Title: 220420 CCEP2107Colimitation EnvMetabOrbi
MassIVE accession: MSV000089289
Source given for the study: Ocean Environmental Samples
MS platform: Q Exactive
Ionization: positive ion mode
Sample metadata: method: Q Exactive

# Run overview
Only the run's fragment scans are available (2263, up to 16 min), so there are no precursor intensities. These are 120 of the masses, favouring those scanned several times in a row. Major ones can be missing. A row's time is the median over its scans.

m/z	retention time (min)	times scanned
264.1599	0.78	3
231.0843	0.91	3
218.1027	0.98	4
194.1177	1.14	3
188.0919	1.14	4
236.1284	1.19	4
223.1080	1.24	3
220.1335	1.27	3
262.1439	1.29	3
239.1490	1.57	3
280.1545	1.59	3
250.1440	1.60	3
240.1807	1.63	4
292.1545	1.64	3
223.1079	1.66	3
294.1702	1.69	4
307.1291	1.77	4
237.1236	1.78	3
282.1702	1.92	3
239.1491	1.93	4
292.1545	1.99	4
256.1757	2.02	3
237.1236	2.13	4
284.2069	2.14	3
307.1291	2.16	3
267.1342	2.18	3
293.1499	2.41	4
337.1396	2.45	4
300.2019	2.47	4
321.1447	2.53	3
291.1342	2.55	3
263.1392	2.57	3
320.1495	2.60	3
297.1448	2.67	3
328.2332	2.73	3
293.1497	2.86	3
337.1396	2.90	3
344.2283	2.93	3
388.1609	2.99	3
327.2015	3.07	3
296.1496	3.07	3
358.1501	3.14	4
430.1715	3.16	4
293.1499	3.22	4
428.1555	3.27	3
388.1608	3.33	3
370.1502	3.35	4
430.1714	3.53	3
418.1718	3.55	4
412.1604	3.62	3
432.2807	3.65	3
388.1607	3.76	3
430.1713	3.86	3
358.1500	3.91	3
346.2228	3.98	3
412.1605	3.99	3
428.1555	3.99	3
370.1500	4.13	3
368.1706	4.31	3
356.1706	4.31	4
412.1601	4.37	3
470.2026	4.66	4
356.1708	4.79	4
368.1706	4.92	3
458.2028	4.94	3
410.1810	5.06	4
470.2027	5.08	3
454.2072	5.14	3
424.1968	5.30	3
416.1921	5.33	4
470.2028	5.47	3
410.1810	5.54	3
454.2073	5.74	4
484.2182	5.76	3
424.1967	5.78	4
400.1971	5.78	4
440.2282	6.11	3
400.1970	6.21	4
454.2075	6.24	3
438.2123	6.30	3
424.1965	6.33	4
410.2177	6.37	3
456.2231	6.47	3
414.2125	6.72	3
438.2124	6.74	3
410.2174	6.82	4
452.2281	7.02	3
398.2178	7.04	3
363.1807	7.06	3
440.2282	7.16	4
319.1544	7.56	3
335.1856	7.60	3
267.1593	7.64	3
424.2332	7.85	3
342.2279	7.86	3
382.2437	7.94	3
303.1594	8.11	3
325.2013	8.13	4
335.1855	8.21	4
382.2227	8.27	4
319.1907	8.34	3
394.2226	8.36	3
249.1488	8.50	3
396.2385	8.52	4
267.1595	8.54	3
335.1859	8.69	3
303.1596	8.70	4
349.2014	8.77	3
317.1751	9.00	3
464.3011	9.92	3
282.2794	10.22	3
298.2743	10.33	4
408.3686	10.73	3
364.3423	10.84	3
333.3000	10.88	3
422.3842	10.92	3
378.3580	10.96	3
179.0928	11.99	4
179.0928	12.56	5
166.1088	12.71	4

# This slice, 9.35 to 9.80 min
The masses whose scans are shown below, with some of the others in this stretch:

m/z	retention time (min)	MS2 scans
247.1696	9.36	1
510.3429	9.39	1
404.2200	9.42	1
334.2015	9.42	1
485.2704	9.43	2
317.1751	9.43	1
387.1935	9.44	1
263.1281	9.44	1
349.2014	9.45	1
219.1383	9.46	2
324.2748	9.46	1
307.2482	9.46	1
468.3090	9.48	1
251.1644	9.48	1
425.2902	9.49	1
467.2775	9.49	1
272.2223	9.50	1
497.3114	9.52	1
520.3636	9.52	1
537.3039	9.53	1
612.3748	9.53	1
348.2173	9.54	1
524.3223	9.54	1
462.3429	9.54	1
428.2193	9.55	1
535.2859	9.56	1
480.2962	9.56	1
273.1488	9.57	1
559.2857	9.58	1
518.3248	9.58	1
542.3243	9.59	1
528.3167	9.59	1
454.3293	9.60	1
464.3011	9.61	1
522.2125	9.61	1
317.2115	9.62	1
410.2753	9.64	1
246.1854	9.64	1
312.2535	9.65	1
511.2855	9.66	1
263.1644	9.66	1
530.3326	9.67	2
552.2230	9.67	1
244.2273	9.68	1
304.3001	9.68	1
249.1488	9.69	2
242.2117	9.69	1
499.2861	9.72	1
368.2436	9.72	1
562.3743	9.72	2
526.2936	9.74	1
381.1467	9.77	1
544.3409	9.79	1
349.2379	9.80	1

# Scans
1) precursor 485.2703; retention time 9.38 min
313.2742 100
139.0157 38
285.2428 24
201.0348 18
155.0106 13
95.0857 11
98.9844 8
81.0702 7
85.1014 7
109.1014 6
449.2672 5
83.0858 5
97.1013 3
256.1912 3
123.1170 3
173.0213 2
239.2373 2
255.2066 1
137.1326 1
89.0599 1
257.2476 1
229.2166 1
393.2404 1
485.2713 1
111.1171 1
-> Small ions: 109.1014 C8H13+, 95.0857 C7H11+, 85.1014 C6H13+, 81.0702 C6H9+. Formula: undetermined. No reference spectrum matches.

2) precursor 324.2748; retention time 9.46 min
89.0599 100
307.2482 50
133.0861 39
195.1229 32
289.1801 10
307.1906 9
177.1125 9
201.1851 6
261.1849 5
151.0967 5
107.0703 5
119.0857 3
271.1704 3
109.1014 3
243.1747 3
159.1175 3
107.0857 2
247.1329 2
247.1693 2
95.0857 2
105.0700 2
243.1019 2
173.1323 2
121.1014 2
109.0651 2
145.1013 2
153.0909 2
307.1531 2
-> [M+NH4]+ of C16H34O5; best candidate, uncertain: CCCCCCCCOCCOCCOCCOCCO.
Peak formulas, by exact mass:
m/z 89.0599 C4H9O2+
m/z 107.0703 C4H11O3+
m/z 133.0861 C6H13O3+
m/z 151.0967 C6H15O4+
m/z 177.1125 C8H17O4+
m/z 195.1229 C8H19O5+
m/z 307.2482 C16H35O5+ (NH3 lost)
Structure candidates for C16H34O5 [M+NH4]+, most likely first:
CCCCCCCCOCCOCCOCCOCCO: 0.69
not listed: 0.31

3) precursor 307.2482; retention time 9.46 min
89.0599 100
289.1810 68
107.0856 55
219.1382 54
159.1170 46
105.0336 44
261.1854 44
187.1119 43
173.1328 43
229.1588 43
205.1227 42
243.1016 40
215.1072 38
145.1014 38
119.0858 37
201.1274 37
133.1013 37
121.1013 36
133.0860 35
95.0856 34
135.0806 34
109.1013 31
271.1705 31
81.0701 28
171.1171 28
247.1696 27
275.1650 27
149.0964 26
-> Elutes with scan 2, and the two masses fit one molecule, C16H34O5, as [M+NH4]+ there and [M+H]+ here. The ion is then C16H35O5+.

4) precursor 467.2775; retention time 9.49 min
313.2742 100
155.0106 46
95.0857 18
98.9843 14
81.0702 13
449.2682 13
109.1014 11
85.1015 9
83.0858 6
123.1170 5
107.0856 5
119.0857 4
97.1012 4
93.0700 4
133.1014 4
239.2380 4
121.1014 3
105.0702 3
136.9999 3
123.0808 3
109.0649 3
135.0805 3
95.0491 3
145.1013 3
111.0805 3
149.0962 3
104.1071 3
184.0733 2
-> Ion formula probably C22H44O8P+.
Peak formulas, by exact mass:
m/z 81.0702 C6H9+
m/z 83.0858 C6H11+
m/z 85.1015 C6H13+
m/z 93.0700 C7H9+
m/z 95.0857 C7H11+
m/z 97.1012 C7H13+
m/z 98.9843 H4O4P+
m/z 107.0856 C8H11+
m/z 109.1014 C8H13+
m/z 119.0857 C9H11+
m/z 123.1170 C9H15+
m/z 155.0106 C3H8O5P+
m/z 313.2742 C19H37O3+
m/z 449.2682 C22H42O7P+ (H2O lost)

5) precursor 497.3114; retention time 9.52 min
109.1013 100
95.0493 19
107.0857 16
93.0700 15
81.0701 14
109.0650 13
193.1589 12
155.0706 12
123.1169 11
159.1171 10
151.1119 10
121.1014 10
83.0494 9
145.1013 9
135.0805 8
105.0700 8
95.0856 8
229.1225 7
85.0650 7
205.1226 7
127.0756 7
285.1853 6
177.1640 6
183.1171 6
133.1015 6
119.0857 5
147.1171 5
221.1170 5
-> Likely formula C27H44O8 ([M+H]+, ion C27H45O8+).
Peak formulas, by exact mass:
m/z 81.0701 C6H9+
m/z 83.0494 C5H7O+
m/z 85.0650 C5H9O+
m/z 93.0700 C7H9+
m/z 95.0493 C6H7O+
m/z 95.0856 C7H11+
m/z 105.0700 C8H9+
m/z 107.0857 C8H11+
m/z 109.0650 C7H9O+
m/z 109.1013 C8H13+
m/z 119.0857 C9H11+
m/z 121.1014 C9H13+
m/z 123.1169 C9H15+
m/z 127.0756 C7H11O2+
m/z 133.1015 C10H13+
m/z 135.0805 C9H11O+
m/z 145.1013 C11H13+
m/z 147.1171 C11H15+
m/z 151.1119 C10H15O+
m/z 155.0706 C8H11O3+
m/z 159.1171 C12H15+
m/z 177.1640 C13H21+
m/z 183.1171 C14H15+
m/z 193.1589 C13H21O+
m/z 205.1226 C13H17O2+
m/z 221.1170 C13H17O3+
m/z 229.1225 C15H17O2+

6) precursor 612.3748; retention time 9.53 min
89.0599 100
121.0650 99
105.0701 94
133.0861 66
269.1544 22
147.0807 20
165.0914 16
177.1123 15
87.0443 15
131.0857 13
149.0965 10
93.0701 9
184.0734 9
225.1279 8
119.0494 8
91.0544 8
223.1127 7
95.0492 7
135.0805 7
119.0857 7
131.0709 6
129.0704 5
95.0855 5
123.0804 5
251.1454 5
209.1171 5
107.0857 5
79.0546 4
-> Likely formula C32H50O10 ([M+NH4]+, ion C32H54NO10+).
Peak formulas, by exact mass:
m/z 79.0546 C6H7+
m/z 87.0443 C4H7O2+
m/z 89.0599 C4H9O2+
m/z 91.0544 C7H7+
m/z 93.0701 C7H9+
m/z 95.0492 C6H7O+
m/z 95.0855 C7H11+
m/z 105.0701 C8H9+
m/z 107.0857 C8H11+
m/z 119.0494 C8H7O+
m/z 119.0857 C9H11+
m/z 121.0650 C8H9O+
m/z 123.0804 C8H11O+
m/z 129.0704 C10H9+
m/z 131.0709 C6H11O3+
m/z 131.0857 C10H11+
m/z 133.0861 C6H13O3+
m/z 135.0805 C9H11O+
m/z 147.0807 C10H11O+
m/z 149.0965 C10H13O+
m/z 165.0914 C10H13O2+
m/z 177.1123 C8H17O4+
m/z 209.1171 C12H17O3+
m/z 223.1127 C16H15O+
m/z 225.1279 C16H17O+
m/z 269.1544 C18H21O2+
Structure candidates for C32H50O10 [M+NH4]+, most likely first:
CC(c1ccccc1)c1ccc(OCCOCCOCCOCCOCCOCCOCCOCCOCCO)cc1 (in silico): 0.09
OCCOCCOCCOCCOCCOCCOCCOCCOCCOc1ccccc1CCc1ccccc1 (in silico): 0.03
not listed: 0.88

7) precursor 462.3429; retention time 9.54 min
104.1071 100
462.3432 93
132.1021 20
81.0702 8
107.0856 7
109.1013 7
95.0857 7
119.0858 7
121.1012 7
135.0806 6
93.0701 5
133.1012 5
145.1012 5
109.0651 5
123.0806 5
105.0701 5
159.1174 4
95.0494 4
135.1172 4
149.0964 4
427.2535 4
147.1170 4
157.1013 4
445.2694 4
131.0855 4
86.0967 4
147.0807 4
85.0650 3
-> Tentatively LDGCC 14:0, CCCCCCCCCCCCCC(=O)OCC(O)COC(OCC[N+](C)(C)C)C(=O)[O-] or a related isomer (C24H47NO7, [M+H]+).
Peak formulas, by exact mass:
m/z 81.0702 C6H9+
m/z 93.0701 C7H9+
m/z 95.0494 C6H7O+
m/z 95.0857 C7H11+
m/z 104.1071 C5H14NO+
m/z 105.0701 C8H9+
m/z 107.0856 C8H11+
m/z 109.0651 C7H9O+
m/z 109.1013 C8H13+
m/z 119.0858 C9H11+
m/z 121.1012 C9H13+
m/z 123.0806 C8H11O+
m/z 132.1021 C6H14NO2+
m/z 133.1012 C10H13+
m/z 135.0806 C9H11O+
m/z 135.1172 C10H15+
m/z 145.1012 C11H13+
m/z 149.0964 C10H13O+
m/z 159.1174 C12H15+
m/z 462.3432 C24H48NO7+ (precursor)
Structure candidates for C24H47NO7 [M+H]+, most likely first:
LDGCC 14:0, CCCCCCCCCCCCCC(=O)OCC(O)COC(OCC[N+](C)(C)C)C(=O)[O-]: 0.43
not listed: 0.57

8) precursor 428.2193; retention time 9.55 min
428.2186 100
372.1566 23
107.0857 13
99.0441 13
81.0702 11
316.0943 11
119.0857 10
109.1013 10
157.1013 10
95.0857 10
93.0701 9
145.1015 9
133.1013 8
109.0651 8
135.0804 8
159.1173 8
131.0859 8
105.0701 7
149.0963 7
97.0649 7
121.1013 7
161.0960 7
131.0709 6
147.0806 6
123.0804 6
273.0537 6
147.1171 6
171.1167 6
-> Likely metal adduct ion.

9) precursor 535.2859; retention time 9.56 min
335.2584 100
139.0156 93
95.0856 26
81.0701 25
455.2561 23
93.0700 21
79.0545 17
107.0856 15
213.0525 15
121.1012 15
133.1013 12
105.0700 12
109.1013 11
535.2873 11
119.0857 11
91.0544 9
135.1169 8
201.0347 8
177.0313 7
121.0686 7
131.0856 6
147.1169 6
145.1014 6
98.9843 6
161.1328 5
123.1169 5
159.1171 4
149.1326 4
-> Small ions: 161.1328 C12H17+, 147.1169 C11H15+, 145.1014 C11H13+, 135.1169 C10H15+, 133.1013 C10H13+, 131.0856 C10H11+, 121.1012 C9H13+, 119.0857 C9H11+, 109.1013 C8H13+, 107.0856 C8H11+, 105.0700 C8H9+, 95.0856 C7H11+, 93.0700 C7H9+, 91.0544 C7H7+, 81.0701 C6H9+, 79.0545 C6H7+. Tentative formulas, best first: C26H48O7PS+, score 0.10. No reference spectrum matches.

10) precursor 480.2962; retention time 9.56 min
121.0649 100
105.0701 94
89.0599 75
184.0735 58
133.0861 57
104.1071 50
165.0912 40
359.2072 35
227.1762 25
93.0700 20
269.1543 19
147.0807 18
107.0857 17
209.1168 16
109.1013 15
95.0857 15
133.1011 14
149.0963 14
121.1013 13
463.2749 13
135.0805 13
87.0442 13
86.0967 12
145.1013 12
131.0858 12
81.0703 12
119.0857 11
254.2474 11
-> Tentative formulas, best first: C26H42NO7+, score 0.76. Under C26H42NO7+: fragment formulas: 359.2072 C18H31O7+, 254.2474 C16H32NO+, 209.1168 C12H17O3+, 165.0912 C10H13O2+, 149.0963 C10H13O+, 147.0807 C10H11O+, 145.1013 C11H13+, 135.0805 C9H11O+, 133.1011 C10H13+, 131.0858 C10H11+, 121.1013 C9H13+, 121.0649 C8H9O+, 119.0857 C9H11+, 109.1013 C8H13+, 107.0857 C8H11+, 105.0701 C8H9+, 104.1071 C5H14NO+, 95.0857 C7H11+, 93.0700 C7H9+, 87.0442 C4H7O2+, 86.0967 C5H12N+, 81.0703 C6H9+. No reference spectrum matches.

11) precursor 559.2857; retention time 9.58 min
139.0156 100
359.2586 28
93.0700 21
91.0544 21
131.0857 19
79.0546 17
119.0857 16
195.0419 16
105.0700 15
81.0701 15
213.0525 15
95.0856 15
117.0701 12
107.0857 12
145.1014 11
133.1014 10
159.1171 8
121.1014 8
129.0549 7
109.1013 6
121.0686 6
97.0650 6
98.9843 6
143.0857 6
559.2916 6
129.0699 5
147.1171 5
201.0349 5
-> Ion formula probably C28H48O7PS+.
Peak formulas, by exact mass:
m/z 79.0546 C6H7+
m/z 81.0701 C6H9+
m/z 91.0544 C7H7+
m/z 93.0700 C7H9+
m/z 95.0856 C7H11+
m/z 97.0650 C6H9O+
m/z 98.9843 H4O4P+
m/z 105.0700 C8H9+
m/z 107.0857 C8H11+
m/z 109.1013 C8H13+
m/z 117.0701 C9H9+
m/z 119.0857 C9H11+
m/z 121.0686 C5H13OS+
m/z 121.1014 C9H13+
m/z 129.0549 C6H9O3+
m/z 129.0699 C10H9+
m/z 131.0857 C10H11+
m/z 133.1014 C10H13+
m/z 139.0156 C3H8O4P+
m/z 143.0857 C11H11+
m/z 145.1014 C11H13+
m/z 147.1171 C11H15+
m/z 159.1171 C12H15+
m/z 195.0419 C6H12O5P+
m/z 201.0349 C5H14O4PS+
m/z 213.0525 C6H14O6P+
m/z 359.2586 C23H35O3+
m/z 559.2916 C28H48O7PS+ (precursor)

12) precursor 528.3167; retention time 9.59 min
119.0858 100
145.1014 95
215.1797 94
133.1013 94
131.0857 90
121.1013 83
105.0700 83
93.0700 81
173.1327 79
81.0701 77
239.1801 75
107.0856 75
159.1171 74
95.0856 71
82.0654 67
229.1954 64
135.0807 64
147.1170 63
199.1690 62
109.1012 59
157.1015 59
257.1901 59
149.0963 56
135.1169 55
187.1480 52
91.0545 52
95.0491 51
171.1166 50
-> Ion formula probably C27H46NO9+.
Peak formulas, by exact mass:
m/z 81.0701 C6H9+
m/z 91.0545 C7H7+
m/z 93.0700 C7H9+
m/z 95.0491 C6H7O+
m/z 95.0856 C7H11+
m/z 105.0700 C8H9+
m/z 107.0856 C8H11+
m/z 109.1012 C8H13+
m/z 119.0858 C9H11+
m/z 121.1013 C9H13+
m/z 131.0857 C10H11+
m/z 133.1013 C10H13+
m/z 135.0807 C9H11O+
m/z 135.1169 C10H15+
m/z 145.1014 C11H13+
m/z 147.1170 C11H15+
m/z 149.0963 C10H13O+
m/z 157.1015 C12H13+
m/z 159.1171 C12H15+
m/z 171.1166 C13H15+
m/z 173.1327 C13H17+
m/z 187.1480 C14H19+
m/z 199.1690 C12H23O2+
m/z 215.1797 C16H23+
m/z 229.1954 C17H25+
m/z 239.1801 C18H23+
m/z 257.1901 C18H25O+

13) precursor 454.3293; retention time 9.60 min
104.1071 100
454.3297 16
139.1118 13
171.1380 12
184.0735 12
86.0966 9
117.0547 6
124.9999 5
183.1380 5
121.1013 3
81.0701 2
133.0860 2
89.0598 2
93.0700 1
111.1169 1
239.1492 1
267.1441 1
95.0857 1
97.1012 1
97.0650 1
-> Tentatively the lipid LPC O-14:0 (C22H48NO6P, [M+H]+).
Peak formulas, by exact mass:
m/z 86.0966 C5H12N+
m/z 104.1071 C5H14NO+
m/z 117.0547 C5H9O3+
m/z 124.9999 C2H6O4P+
m/z 139.1118 C9H15O+
m/z 171.1380 C10H19O2+
m/z 183.1380 C11H19O2+
m/z 184.0735 C5H15NO4P+
m/z 454.3297 C22H49NO6P+ (precursor)

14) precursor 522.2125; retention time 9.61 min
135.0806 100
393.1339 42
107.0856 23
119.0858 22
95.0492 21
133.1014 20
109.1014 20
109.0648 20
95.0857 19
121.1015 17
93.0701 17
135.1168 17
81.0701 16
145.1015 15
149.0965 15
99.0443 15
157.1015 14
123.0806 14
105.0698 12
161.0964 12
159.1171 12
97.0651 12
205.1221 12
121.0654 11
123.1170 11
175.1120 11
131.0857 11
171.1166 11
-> Ion formula probably C29H32NO8+.
Peak formulas, by exact mass:
m/z 81.0701 C6H9+
m/z 93.0701 C7H9+
m/z 95.0492 C6H7O+
m/z 95.0857 C7H11+
m/z 97.0651 C6H9O+
m/z 99.0443 C5H7O2+
m/z 105.0698 C8H9+
m/z 107.0856 C8H11+
m/z 109.0648 C7H9O+
m/z 109.1014 C8H13+
m/z 119.0858 C9H11+
m/z 121.0654 C8H9O+
m/z 121.1015 C9H13+
m/z 123.0806 C8H11O+
m/z 123.1170 C9H15+
m/z 131.0857 C10H11+
m/z 133.1014 C10H13+
m/z 135.0806 C9H11O+
m/z 135.1168 C10H15+
m/z 145.1015 C11H13+
m/z 149.0965 C10H13O+
m/z 157.1015 C12H13+
m/z 159.1171 C12H15+
m/z 161.0964 C11H13O+
m/z 171.1166 C13H15+
m/z 175.1120 C12H15O+
m/z 205.1221 C13H17O2+
m/z 393.1339 C23H21O6+

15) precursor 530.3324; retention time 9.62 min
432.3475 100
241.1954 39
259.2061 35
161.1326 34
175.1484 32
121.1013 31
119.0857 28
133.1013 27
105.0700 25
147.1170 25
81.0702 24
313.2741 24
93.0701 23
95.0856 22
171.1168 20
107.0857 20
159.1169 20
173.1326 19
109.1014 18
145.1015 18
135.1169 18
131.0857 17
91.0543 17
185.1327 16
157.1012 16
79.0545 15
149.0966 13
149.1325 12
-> Composition C27H48NO9+; not identified further.
Peak formulas, by exact mass:
m/z 79.0545 C6H7+
m/z 81.0702 C6H9+
m/z 91.0543 C7H7+
m/z 93.0701 C7H9+
m/z 95.0856 C7H11+
m/z 105.0700 C8H9+
m/z 107.0857 C8H11+
m/z 109.1014 C8H13+
m/z 119.0857 C9H11+
m/z 121.1013 C9H13+
m/z 131.0857 C10H11+
m/z 133.1013 C10H13+
m/z 135.1169 C10H15+
m/z 145.1015 C11H13+
m/z 147.1170 C11H15+
m/z 149.0966 C10H13O+
m/z 149.1325 C11H17+
m/z 157.1012 C12H13+
m/z 159.1169 C12H15+
m/z 161.1326 C12H17+
m/z 171.1168 C13H15+
m/z 173.1326 C13H17+
m/z 175.1484 C13H19+
m/z 185.1327 C14H17+
m/z 241.1954 C18H25+
m/z 259.2061 C18H27O+
m/z 313.2741 C19H37O3+

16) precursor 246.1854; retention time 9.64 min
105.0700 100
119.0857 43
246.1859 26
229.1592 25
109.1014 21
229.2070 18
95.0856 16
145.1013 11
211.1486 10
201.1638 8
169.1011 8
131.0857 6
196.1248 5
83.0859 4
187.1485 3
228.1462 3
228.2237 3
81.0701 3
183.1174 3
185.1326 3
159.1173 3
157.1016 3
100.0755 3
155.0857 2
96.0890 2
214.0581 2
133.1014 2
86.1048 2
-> Composition C16H24NO+; not identified further.
Peak formulas, by exact mass:
m/z 83.0859 C6H11+
m/z 95.0856 C7H11+
m/z 105.0700 C8H9+
m/z 109.1014 C8H13+
m/z 119.0857 C9H11+
m/z 131.0857 C10H11+
m/z 145.1013 C11H13+
m/z 169.1011 C13H13+
m/z 201.1638 C15H21+ (CH3NO lost)
m/z 211.1486 C16H19+ (H2O + NH3 lost)
m/z 229.1592 C16H21O+ (NH3 lost)
m/z 246.1859 C16H24NO+ (precursor)

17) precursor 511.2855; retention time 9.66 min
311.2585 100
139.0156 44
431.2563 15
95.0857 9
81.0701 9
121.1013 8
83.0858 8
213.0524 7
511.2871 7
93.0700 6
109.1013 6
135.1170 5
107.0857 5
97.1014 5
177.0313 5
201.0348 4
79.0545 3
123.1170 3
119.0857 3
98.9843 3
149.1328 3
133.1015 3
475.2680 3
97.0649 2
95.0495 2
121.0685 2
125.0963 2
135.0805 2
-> Small ions: 135.1170 C10H15+, 121.1013 C9H13+, 109.1013 C8H13+, 107.0857 C8H11+, 95.0857 C7H11+, 93.0700 C7H9+, 83.0858 C6H11+, 81.0701 C6H9+. Formula: undetermined. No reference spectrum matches.

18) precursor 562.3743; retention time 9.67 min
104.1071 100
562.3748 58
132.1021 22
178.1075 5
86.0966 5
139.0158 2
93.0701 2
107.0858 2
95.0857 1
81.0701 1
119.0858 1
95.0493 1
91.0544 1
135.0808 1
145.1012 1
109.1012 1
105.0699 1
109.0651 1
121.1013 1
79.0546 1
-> Ion formula probably C32H52NO7+. Class: Glycerolipids.
Peak formulas, by exact mass:
m/z 86.0966 C5H12N+
m/z 104.1071 C5H14NO+
m/z 132.1021 C6H14NO2+
m/z 178.1075 C7H16NO4+
m/z 562.3748 C32H52NO7+ (precursor)

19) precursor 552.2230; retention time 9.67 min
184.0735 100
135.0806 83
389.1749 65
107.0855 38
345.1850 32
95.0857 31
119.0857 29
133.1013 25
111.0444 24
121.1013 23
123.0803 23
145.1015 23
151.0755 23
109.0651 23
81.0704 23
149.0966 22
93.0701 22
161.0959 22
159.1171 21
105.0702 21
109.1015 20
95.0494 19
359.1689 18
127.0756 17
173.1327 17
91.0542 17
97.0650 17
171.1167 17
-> Tentative formulas, best first: C30H34NO9+, score 0.73. Under C30H34NO9+: assigned ions: 389.1749 C25H25O4+, 345.1850 C24H25O2+, 173.1327 C13H17+, 171.1167 C13H15+, 161.0959 C11H13O+, 159.1171 C12H15+, 151.0755 C9H11O2+, 149.0966 C10H13O+, 145.1015 C11H13+, 135.0806 C9H11O+, 133.1013 C10H13+, 127.0756 C7H11O2+, 123.0803 C8H11O+, 121.1013 C9H13+, 119.0857 C9H11+, 111.0444 C6H7O2+, 109.1015 C8H13+, 109.0651 C7H9O+, 107.0855 C8H11+, 105.0702 C8H9+, 97.0650 C6H9O+, 95.0857 C7H11+, 95.0494 C6H7O+, 93.0701 C7H9+, 91.0542 C7H7+, 81.0704 C6H9+. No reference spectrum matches.

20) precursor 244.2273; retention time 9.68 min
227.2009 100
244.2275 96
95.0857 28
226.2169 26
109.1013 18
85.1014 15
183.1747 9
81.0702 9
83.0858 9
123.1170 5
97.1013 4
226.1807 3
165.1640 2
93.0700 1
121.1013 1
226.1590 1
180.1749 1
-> Tentatively N-lauroylethanolamine, CCCCCCCCCCCC(=O)NCCO or a related isomer (C14H29NO2, [M+H]+).
Peak formulas, by exact mass:
m/z 81.0702 C6H9+
m/z 83.0858 C6H11+
m/z 85.1014 C6H13+
m/z 95.0857 C7H11+
m/z 109.1013 C8H13+
m/z 123.1170 C9H15+
m/z 183.1747 C12H23O+ (C2H7NO lost)
m/z 226.2169 C14H28NO+ (H2O lost)
m/z 227.2009 C14H27O2+ (NH3 lost)
m/z 244.2275 C14H30NO2+ (precursor)

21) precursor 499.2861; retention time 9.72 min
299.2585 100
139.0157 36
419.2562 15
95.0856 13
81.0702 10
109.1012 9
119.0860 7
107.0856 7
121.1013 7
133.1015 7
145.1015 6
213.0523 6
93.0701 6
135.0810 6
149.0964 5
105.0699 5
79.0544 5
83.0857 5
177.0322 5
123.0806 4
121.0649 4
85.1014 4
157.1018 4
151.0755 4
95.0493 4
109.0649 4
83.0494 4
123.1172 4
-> Small ions: 149.0964 C10H13O+, 145.1015 C11H13+, 135.0810 C9H11O+, 133.1015 C10H13+, 121.1013 C9H13+, 119.0860 C9H11+, 109.1012 C8H13+, 107.0856 C8H11+, 105.0699 C8H9+, 95.0856 C7H11+, 93.0701 C7H9+, 81.0702 C6H9+. Formula: undetermined. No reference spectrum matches.

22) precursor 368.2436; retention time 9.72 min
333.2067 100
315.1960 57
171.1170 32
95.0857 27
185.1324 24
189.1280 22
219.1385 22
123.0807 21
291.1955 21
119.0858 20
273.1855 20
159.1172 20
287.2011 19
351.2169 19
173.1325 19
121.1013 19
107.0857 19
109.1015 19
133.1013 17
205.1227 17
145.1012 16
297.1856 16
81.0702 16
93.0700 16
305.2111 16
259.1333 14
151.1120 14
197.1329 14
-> Likely formula C20H30O5 ([M+NH4]+, ion C20H34NO5+).
Peak formulas, by exact mass:
m/z 81.0702 C6H9+
m/z 93.0700 C7H9+
m/z 95.0857 C7H11+
m/z 107.0857 C8H11+
m/z 109.1015 C8H13+
m/z 119.0858 C9H11+
m/z 121.1013 C9H13+
m/z 123.0807 C8H11O+
m/z 133.1013 C10H13+
m/z 145.1012 C11H13+
m/z 151.1120 C10H15O+
m/z 159.1172 C12H15+
m/z 171.1170 C13H15+
m/z 173.1325 C13H17+
m/z 185.1324 C14H17+
m/z 189.1280 C13H17O+
m/z 197.1329 C15H17+
m/z 205.1227 C13H17O2+
m/z 219.1385 C14H19O2+
m/z 273.1855 C18H25O2+
m/z 287.2011 C19H27O2+
m/z 291.1955 C18H27O3+ (C2H7NO2 lost)
m/z 297.1856 C20H25O2+
m/z 305.2111 C19H29O3+ (CH5NO2 lost)
m/z 315.1960 C20H27O3+ (2 H2O + NH3 lost)
m/z 333.2067 C20H29O4+ (H2O + NH3 lost)
m/z 351.2169 C20H31O5+ (NH3 lost)

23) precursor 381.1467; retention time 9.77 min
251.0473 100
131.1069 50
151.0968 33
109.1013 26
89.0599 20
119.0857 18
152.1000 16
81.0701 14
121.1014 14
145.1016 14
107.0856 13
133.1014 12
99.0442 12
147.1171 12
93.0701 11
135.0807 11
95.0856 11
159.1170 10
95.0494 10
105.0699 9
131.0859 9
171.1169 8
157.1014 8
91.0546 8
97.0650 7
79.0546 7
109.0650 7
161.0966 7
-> Small ions: 171.1169 C13H15+, 159.1170 C12H15+, 157.1014 C12H13+, 151.0968 C6H15O4+, 147.1171 C11H15+, 145.1016 C11H13+, 135.0807 C9H11O+, 133.1014 C10H13+, 131.1069 C7H15O2+, 131.0859 C10H11+, 121.1014 C9H13+, 119.0857 C9H11+, 109.1013 C8H13+, 109.0650 C7H9O+, 107.0856 C8H11+, 105.0699 C8H9+, 99.0442 C5H7O2+, 97.0650 C6H9O+, 95.0856 C7H11+, 95.0494 C6H7O+, 93.0701 C7H9+, 91.0546 C7H7+, 89.0599 C4H9O2+, 81.0701 C6H9+, 79.0546 C6H7+. Tentative formulas, best first: C19H26O6P+, score 0.28. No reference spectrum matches.

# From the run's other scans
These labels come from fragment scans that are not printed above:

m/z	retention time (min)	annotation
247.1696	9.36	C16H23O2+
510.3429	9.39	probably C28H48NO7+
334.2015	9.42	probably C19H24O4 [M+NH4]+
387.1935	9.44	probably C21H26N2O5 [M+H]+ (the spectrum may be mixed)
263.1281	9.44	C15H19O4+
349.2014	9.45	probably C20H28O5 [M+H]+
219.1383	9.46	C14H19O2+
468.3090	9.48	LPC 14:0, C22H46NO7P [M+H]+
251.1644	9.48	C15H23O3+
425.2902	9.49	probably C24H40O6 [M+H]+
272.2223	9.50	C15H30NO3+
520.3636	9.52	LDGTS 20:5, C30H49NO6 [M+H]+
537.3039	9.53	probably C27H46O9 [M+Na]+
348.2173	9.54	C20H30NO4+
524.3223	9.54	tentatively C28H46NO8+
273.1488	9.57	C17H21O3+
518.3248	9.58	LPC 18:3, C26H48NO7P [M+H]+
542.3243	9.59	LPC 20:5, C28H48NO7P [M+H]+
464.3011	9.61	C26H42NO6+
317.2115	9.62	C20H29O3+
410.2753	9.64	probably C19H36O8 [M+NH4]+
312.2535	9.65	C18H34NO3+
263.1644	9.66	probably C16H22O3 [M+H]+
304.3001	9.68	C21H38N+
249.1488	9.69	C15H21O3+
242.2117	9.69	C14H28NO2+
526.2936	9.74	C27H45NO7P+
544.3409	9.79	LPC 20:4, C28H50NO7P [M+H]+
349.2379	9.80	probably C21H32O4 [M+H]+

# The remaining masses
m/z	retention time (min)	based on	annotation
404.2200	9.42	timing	probably [M+NH4]+ of the molecule that gives 387.1935 (C21H26N2O5)
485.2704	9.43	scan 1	unknown
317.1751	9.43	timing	probably [M+H]+ of the molecule that gives 334.2015 (C19H24O4)
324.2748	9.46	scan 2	tentatively CCCCCCCCOCCOCCOCCOCCO, C16H34O5 [M+NH4]+, usually a lab contaminant
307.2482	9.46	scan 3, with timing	probably [M+H]+ of the molecule that gives 324.2748 (tentatively CCCCCCCCOCCOCCOCCOCCO), usually a lab contaminant
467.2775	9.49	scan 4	tentatively C22H44O8P+
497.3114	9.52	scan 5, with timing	probably [M+H-H2O]+ of the molecule that gives 537.3039 (C27H46O9)
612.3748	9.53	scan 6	probably C32H50O10 [M+NH4]+
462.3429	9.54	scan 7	tentatively LDGCC 14:0 or an isomer, C24H47NO7 [M+H]+
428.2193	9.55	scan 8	probably a metal adduct ion
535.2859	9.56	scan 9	unknown
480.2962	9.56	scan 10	unknown
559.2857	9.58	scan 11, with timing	tentatively C28H48O7PS+, though it may just be [M+2Na-H]+ of the molecule that gives 537.3039 (C27H46O9)
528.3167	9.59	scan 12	tentatively C27H46NO9+
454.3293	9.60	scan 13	tentatively LPC O-14:0, C22H48NO6P [M+H]+
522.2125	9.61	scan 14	tentatively C29H32NO8+
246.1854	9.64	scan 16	C16H24NO+
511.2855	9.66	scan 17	unknown
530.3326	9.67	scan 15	C27H48NO9+
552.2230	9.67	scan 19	unknown
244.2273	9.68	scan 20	tentatively N-lauroylethanolamine or an isomer, C14H29NO2 [M+H]+
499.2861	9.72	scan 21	unknown
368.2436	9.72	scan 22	probably C20H30O5 [M+NH4]+
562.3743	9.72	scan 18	tentatively C32H52NO7+
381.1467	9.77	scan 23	unknown

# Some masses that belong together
- At 9.42 min, 2 masses probably come from one molecule, C19H24O4: 334.2015 [M+NH4]+ and 317.1751 [M+H]+.
- At 9.44 min, 2 masses probably come from one molecule, C21H26N2O5: 387.1935 [M+H]+ and 404.2200 [M+NH4]+.
- At 9.46 min, 2 masses probably come from one molecule, tentatively CCCCCCCCOCCOCCOCCOCCO (C16H34O5), usually a lab contaminant: 324.2748 [M+NH4]+ and 307.2482 [M+H]+.
- At 9.53 min, 2 masses probably come from one molecule, C27H46O9: 537.3039 [M+Na]+ and 497.3114 [M+H-H2O]+.